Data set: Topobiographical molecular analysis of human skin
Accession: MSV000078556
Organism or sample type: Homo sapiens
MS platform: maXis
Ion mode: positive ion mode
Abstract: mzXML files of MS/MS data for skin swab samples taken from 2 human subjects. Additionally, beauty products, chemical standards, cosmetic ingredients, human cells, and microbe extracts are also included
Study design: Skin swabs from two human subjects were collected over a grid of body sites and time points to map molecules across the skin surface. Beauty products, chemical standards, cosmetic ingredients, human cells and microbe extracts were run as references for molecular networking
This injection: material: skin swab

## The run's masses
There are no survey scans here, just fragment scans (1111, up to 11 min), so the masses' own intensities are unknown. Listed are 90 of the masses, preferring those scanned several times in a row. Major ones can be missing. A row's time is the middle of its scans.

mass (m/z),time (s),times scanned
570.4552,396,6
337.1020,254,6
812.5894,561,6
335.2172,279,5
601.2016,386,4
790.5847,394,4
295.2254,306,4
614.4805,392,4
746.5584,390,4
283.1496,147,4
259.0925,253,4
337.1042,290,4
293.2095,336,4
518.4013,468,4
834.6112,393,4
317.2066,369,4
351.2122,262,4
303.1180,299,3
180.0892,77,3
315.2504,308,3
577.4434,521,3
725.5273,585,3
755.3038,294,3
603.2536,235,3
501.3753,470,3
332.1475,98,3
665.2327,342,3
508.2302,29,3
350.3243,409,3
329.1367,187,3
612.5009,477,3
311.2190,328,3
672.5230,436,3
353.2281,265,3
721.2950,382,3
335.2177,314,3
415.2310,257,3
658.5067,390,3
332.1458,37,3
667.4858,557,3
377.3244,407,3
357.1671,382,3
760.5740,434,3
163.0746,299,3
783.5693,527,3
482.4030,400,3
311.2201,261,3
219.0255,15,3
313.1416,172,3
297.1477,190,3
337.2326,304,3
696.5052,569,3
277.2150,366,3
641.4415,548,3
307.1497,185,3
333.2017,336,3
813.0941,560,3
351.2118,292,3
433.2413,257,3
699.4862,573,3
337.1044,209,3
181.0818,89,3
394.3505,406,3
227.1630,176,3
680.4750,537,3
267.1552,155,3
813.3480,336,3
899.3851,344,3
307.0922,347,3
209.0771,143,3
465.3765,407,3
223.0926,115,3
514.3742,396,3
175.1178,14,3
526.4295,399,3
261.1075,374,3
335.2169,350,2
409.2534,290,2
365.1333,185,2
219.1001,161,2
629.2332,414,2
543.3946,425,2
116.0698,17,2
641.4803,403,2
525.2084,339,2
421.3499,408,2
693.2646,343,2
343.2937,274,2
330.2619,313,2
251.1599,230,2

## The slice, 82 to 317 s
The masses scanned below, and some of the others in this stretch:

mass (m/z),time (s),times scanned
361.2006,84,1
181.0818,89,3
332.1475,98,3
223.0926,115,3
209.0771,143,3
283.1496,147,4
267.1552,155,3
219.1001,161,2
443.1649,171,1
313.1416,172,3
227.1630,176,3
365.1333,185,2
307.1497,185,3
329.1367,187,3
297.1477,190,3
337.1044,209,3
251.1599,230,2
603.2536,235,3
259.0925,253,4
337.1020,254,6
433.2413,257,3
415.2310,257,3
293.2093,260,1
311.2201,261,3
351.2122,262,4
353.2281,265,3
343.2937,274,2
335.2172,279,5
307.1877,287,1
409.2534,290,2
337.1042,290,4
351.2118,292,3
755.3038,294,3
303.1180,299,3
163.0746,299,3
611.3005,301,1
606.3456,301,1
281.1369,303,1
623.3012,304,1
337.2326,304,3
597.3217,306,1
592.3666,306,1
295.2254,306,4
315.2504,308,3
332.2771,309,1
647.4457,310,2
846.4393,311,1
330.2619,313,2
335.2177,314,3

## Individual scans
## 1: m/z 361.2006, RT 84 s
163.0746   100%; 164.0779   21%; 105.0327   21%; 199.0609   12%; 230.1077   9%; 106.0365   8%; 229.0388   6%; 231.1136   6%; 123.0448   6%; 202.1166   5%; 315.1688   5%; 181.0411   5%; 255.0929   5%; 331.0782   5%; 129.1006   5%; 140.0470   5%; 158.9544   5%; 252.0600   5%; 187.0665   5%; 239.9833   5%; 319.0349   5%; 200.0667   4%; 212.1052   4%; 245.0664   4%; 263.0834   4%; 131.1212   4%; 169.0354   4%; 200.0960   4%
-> Ion formula probably C21H29O5+. This ion alone may not settle the call. Confidence 0.67.
Fragment ions: m/z 105.0327 C7H5O+ | m/z 123.0448 C7H7O2+ | m/z 163.0746 C10H11O2+ loss of C11H18O3 | m/z 199.0609 C9H11O5+ loss of C12H18 | m/z 231.1136 C18H15+

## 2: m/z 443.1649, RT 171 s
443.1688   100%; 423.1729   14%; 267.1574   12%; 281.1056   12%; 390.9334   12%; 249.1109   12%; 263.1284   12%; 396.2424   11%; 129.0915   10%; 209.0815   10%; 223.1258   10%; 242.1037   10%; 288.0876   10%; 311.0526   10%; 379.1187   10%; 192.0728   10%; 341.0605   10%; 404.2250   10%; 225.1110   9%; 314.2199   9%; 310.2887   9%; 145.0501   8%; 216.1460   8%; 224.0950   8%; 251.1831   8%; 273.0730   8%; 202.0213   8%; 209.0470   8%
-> Ion formula probably C22H28NaO8+. This ion alone may not settle the call.

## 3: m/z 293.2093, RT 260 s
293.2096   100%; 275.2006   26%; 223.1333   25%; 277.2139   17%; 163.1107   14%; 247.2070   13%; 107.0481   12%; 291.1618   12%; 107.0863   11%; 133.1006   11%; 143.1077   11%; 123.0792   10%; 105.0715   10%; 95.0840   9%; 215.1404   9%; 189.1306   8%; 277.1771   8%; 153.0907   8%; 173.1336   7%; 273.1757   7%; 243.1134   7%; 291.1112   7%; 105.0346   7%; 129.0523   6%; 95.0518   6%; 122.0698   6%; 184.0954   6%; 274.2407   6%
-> Ion formula probably C18H29O3+. Confidence 0.57.
Fragment ions: m/z 95.0840 C7H11+ loss of C11H18O3 | m/z 105.0346 C7H5O+ loss of C11H24O2 | m/z 107.0481 C7H7O+ loss of C11H22O2 | m/z 107.0863 C8H11+ loss of C10H18O3 | m/z 123.0792 C8H11O+ loss of C10H18O2 | m/z 129.0523 C6H9O3+ loss of C12H20 | m/z 133.1006 C10H13+ loss of C8H16O3 | m/z 143.1077 C8H15O2+ loss of C10H14O | m/z 153.0907 C9H13O2+ loss of C9H16O | m/z 163.1107 C11H15O+ loss of C7H14O2 | m/z 215.1404 C15H19O+ | m/z 223.1333 C13H19O3+ loss of C5H10 | m/z 247.2070 C17H27O+ loss of CH2O2 | m/z 275.2006 C18H27O2+ loss of H2O | m/z 277.1771 C17H25O3+ loss of CH4 | m/z 293.2096 C18H29O3+ (precursor)

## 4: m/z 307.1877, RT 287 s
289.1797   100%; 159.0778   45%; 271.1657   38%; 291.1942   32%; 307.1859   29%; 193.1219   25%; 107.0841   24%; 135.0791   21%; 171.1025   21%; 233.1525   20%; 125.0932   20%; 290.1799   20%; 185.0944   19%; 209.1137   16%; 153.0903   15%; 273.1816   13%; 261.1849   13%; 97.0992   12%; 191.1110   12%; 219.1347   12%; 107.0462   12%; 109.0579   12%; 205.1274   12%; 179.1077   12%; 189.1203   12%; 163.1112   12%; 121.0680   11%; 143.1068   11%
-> Ion formula probably C18H27O4+. Confidence 0.59.
Fragment ions: m/z 97.0992 C7H13+ | m/z 107.0841 C8H11+ | m/z 135.0791 C9H11O+ loss of C9H16O3 | m/z 143.1068 C8H15O2+ loss of C10H12O2 | m/z 153.0903 C9H13O2+ loss of C9H14O2 | m/z 159.0778 C11H11O+ loss of C7H16O3 | m/z 163.1112 C11H15O+ loss of C7H12O3 | m/z 171.1025 C9H15O3+ loss of C9H12O | m/z 179.1077 C11H15O2+ loss of C7H12O2 | m/z 193.1219 C12H17O2+ loss of C6H10O2 | m/z 209.1137 C12H17O3+ loss of C6H10O | m/z 219.1347 C14H19O2+ loss of C4H8O2 | m/z 233.1525 C15H21O2+ loss of C3H6O2 | m/z 261.1849 C17H25O2+ loss of CH2O2 | m/z 271.1657 C18H23O2+ loss of 2 H2O | m/z 289.1797 C18H25O3+ loss of H2O | m/z 307.1859 C18H27O4+ (precursor)

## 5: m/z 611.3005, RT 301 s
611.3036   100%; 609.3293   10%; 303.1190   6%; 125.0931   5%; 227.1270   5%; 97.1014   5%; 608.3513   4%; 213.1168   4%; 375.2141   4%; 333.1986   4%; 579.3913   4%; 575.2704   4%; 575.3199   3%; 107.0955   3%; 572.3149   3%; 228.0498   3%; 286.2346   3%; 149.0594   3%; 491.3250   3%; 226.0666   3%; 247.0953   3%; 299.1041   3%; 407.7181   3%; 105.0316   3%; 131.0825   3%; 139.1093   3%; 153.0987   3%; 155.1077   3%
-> Ion formula C29H48NaO12+; adduct and structure open. Confidence 0.97. Class: Glycerolipids. This ion alone may not settle the call.
Fragment ions: m/z 97.1014 C7H13+ | m/z 125.0931 C6H14NaO+ | m/z 149.0594 C9H9O2+ | m/z 155.1077 C9H15O2+ | m/z 227.1270 C12H19O4+ | m/z 333.1986 C18H30NaO4+ | m/z 611.3036 C29H48NaO12+ (precursor)

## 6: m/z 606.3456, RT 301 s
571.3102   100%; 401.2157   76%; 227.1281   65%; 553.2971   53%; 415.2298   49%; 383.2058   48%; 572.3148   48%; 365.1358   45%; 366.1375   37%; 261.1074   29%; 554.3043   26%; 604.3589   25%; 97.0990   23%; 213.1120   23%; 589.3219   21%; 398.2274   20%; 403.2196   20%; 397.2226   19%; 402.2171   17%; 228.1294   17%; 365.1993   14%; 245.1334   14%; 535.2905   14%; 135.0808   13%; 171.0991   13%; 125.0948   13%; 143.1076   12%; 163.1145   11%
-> Ion formula probably C29H52NO12+. Confidence 0.82.
Fragment ions: m/z 97.0990 C7H13+ | m/z 125.0948 C8H13O+ | m/z 135.0808 C9H11O+ | m/z 143.1076 C8H15O2+ | m/z 171.0991 C9H15O3+ | m/z 213.1120 C11H17O4+ | m/z 227.1281 C12H19O4+ | m/z 245.1334 C19H17+ | m/z 366.1375 C14H24NO10+ | m/z 383.2058 C20H31O7+ | m/z 397.2226 C21H33O7+ | m/z 401.2157 C20H33O8+ | m/z 415.2298 C21H35O8+ loss of C8H17NO4 | m/z 535.2905 C29H43O9+ | m/z 553.2971 C29H45O10+ loss of 2 H2O + NH3 | m/z 571.3102 C29H47O11+ loss of H2O + NH3 | m/z 589.3219 C29H49O12+ loss of NH3

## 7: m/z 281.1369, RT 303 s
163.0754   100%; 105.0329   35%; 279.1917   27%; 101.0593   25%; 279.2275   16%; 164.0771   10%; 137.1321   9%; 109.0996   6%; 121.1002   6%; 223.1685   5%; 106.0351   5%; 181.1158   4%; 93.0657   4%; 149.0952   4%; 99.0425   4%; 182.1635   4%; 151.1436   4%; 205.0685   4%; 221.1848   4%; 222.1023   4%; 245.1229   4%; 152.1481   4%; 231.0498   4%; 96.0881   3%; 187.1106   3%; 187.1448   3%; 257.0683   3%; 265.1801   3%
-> Likely formula C15H20O5 ([M+H]+, ion C15H21O5+). Confidence 0.71.
Fragment ions: m/z 101.0593 C5H9O2+ loss of C10H12O3 | m/z 105.0329 C7H5O+ loss of C8H16O4 | m/z 109.0996 C8H13+ loss of C7H8O5 | m/z 121.1002 C9H13+ loss of C6H8O5 | m/z 137.1321 C10H17+ loss of C5H4O5 | m/z 149.0952 C10H13O+ loss of C5H8O4 | m/z 163.0754 C10H11O2+ loss of C5H10O3

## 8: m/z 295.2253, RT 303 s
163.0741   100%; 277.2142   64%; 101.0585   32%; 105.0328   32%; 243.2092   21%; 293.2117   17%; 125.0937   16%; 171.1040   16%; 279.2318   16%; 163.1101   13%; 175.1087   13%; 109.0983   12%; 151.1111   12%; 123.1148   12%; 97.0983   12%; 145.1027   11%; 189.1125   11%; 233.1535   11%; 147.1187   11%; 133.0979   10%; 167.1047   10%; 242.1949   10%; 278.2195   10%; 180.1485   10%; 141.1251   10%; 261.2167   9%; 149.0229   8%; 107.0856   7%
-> Ion formula probably C18H31O3+. This scan alone may not settle the call.

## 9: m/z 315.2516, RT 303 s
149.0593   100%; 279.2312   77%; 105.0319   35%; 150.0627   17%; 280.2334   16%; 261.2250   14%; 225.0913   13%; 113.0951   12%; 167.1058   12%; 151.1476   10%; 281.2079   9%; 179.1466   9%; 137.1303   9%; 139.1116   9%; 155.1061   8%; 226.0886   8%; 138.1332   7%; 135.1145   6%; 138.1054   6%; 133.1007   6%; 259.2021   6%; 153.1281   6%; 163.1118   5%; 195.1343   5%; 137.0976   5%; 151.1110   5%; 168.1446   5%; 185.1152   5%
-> Ion formula probably C18H35O4+.

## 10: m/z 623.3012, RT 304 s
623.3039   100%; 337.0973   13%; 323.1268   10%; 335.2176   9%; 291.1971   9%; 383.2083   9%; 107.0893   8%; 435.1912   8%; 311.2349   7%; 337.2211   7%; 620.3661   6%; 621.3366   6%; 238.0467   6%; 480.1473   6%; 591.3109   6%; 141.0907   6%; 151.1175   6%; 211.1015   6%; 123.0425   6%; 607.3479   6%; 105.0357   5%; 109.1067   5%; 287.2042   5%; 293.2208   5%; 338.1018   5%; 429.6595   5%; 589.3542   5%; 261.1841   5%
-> Tentatively (AA-BD)3 cyclic, O=C1CCCCC(=O)OCCCCOC(=O)CCCCC(=O)OCCCCOC(=O)CCCCC(=O)OCCCCO1 (C30H48O12, [M+Na]+). This ion alone may not settle the call. Confidence 0.50.
Fragment ions: m/z 141.0907 C8H13O2+ | m/z 291.1971 C18H27O3+ | m/z 337.2211 C16H33O7+ | m/z 383.2083 C20H31O7+ | m/z 623.3039 C30H48NaO12+ (precursor)

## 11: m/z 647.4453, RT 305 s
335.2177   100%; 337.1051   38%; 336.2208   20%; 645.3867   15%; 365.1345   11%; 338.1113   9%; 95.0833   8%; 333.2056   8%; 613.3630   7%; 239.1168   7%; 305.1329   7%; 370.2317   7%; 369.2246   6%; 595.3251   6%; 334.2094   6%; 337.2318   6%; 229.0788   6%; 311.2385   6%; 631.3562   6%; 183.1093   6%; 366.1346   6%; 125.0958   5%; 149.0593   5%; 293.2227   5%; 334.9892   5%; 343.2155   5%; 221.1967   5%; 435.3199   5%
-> Ion formula probably C36H64NaO8+. This scan alone may not settle the call. Confidence 0.76.
Fragment ions: m/z 125.0958 C8H13O+ | m/z 149.0593 C9H9O2+ | m/z 311.2385 C22H31O+

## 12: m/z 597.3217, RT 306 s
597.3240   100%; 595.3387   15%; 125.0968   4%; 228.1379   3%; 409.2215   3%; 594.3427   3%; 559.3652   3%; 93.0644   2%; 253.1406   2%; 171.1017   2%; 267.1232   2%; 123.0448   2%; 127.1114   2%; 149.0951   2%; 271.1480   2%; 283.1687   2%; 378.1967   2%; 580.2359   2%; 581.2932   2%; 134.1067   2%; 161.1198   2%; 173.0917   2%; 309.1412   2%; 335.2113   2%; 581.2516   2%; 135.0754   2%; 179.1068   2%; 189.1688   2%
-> Ion formula C29H50NaO11+; adduct and structure open. This ion alone may not settle the call. Confidence 0.90.
Fragment ions: m/z 123.0448 C7H7O2+ | m/z 125.0968 C8H13O+ | m/z 127.1114 C8H15O+ | m/z 135.0754 C7H12NaO+ | m/z 149.0951 C10H13O+ | m/z 171.1017 C9H15O3+ | m/z 173.0917 C10H14NaO+ | m/z 179.1068 C11H15O2+ | m/z 267.1232 C14H19O5+ | m/z 283.1687 C19H23O2+ | m/z 581.2932 C28H46NaO11+ loss of CH4 | m/z 597.3240 C29H50NaO11+ (precursor)

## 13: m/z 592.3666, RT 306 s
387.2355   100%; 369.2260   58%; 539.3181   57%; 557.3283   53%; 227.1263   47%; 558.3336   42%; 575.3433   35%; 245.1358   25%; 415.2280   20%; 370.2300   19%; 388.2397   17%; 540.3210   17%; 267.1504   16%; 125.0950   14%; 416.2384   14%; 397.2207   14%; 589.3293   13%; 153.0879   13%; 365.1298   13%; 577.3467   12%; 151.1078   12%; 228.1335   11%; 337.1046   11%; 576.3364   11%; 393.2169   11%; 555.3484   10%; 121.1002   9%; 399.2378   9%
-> Ion formula probably C29H54NO11+.
Fragment ions: m/z 121.1002 C9H13+ | m/z 125.0950 C8H13O+ | m/z 227.1263 C12H19O4+ | m/z 245.1358 C12H21O5+ | m/z 369.2260 C20H33O6+ | m/z 387.2355 C20H35O7+ | m/z 399.2378 C21H35O7+ loss of C8H19NO4 | m/z 415.2280 C21H35O8+ loss of C8H19NO3 | m/z 539.3181 C29H47O9+ loss of 2 H2O + NH3 | m/z 557.3283 C29H49O10+ loss of H2O + NH3 | m/z 575.3433 C29H51O11+ loss of NH3 | m/z 576.3364 C28H50NO11+ loss of CH4

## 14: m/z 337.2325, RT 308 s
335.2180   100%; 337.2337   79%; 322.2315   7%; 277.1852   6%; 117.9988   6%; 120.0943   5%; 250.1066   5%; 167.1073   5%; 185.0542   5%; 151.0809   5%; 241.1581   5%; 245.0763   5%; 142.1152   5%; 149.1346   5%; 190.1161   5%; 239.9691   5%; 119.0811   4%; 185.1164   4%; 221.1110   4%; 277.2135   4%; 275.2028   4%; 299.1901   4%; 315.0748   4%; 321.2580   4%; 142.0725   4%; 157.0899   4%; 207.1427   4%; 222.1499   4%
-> Ion formula probably C18H34NaO4+. This ion alone may not settle the call.

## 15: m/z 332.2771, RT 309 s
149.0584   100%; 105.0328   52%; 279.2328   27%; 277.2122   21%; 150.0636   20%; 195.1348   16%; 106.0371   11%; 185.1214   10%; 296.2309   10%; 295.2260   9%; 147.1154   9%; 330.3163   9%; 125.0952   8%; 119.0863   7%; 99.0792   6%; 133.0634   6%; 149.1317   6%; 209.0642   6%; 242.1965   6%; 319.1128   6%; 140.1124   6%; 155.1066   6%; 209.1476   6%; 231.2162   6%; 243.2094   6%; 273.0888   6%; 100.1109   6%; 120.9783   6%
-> Ion formula probably C18H38NO4+. This scan alone may not settle the call.

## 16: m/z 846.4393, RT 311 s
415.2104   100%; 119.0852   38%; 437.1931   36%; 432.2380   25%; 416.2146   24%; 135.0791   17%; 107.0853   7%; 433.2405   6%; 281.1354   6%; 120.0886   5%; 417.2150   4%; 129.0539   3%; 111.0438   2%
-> Ion formula probably C48H64NO12+. This ion alone may not settle the call. Confidence 0.73.
Fragment ions: m/z 107.0853 C8H11+ | m/z 119.0852 C9H11+ | m/z 135.0791 C9H11O+ | m/z 281.1354 C15H21O5+ | m/z 437.1931 C26H29O6+

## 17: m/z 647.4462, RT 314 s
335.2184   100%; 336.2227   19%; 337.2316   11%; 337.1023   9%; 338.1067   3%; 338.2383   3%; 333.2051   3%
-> Ion formula probably C36H64NaO8+. This scan alone may not settle the call. Confidence 0.83.

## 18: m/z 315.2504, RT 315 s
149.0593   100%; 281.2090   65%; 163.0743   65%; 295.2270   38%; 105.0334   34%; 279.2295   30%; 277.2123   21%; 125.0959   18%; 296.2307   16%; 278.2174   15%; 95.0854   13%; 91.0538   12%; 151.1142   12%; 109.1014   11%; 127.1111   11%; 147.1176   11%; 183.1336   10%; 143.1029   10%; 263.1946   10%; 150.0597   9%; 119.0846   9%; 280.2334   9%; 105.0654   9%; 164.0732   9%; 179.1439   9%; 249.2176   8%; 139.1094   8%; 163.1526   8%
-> Ion formula probably C18H35O4+. This ion alone may not settle the call.

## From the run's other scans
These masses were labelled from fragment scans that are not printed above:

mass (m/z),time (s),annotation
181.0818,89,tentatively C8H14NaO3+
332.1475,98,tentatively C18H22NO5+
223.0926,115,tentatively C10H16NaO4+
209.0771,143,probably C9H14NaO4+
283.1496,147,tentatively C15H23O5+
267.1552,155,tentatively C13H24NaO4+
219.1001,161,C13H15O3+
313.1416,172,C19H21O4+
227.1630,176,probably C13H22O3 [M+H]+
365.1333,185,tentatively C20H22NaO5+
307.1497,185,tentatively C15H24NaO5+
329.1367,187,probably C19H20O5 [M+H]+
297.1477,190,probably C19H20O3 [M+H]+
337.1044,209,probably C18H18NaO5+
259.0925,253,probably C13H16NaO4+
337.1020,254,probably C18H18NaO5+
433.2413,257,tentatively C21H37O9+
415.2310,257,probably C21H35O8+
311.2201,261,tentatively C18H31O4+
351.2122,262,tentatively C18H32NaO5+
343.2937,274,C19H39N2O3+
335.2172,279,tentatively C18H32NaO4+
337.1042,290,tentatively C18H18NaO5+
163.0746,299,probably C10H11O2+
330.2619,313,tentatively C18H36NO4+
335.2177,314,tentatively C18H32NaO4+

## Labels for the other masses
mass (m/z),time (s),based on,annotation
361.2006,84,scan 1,tentatively C21H29O5+
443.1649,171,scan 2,tentatively C22H28NaO8+
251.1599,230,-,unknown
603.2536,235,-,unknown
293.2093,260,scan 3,tentatively C18H29O3+
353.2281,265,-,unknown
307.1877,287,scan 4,tentatively C18H27O4+
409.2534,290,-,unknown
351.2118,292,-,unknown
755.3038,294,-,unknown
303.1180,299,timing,probably [M+Na]+ of the molecule that gives 281.1369 (C15H20O5)
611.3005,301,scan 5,probably C29H48NaO12+
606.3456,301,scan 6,tentatively C29H52NO12+
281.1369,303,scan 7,probably C15H20O5 [M+H]+
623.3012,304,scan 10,"tentatively (AA-BD)3 cyclic, C30H48O12 [M+Na]+, usually a lab contaminant"
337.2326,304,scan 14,tentatively C18H34NaO4+
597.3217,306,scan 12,probably C29H50NaO11+
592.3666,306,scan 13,tentatively C29H54NO11+
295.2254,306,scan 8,tentatively C18H31O3+
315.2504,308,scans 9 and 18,tentatively C18H35O4+
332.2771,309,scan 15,tentatively C18H38NO4+
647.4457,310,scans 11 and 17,tentatively C36H64NaO8+
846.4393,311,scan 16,tentatively C48H64NO12+

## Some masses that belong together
- At 303 s, 2 masses probably come from one molecule, C15H20O5: 281.1369 [M+H]+ and 303.1180 [M+Na]+.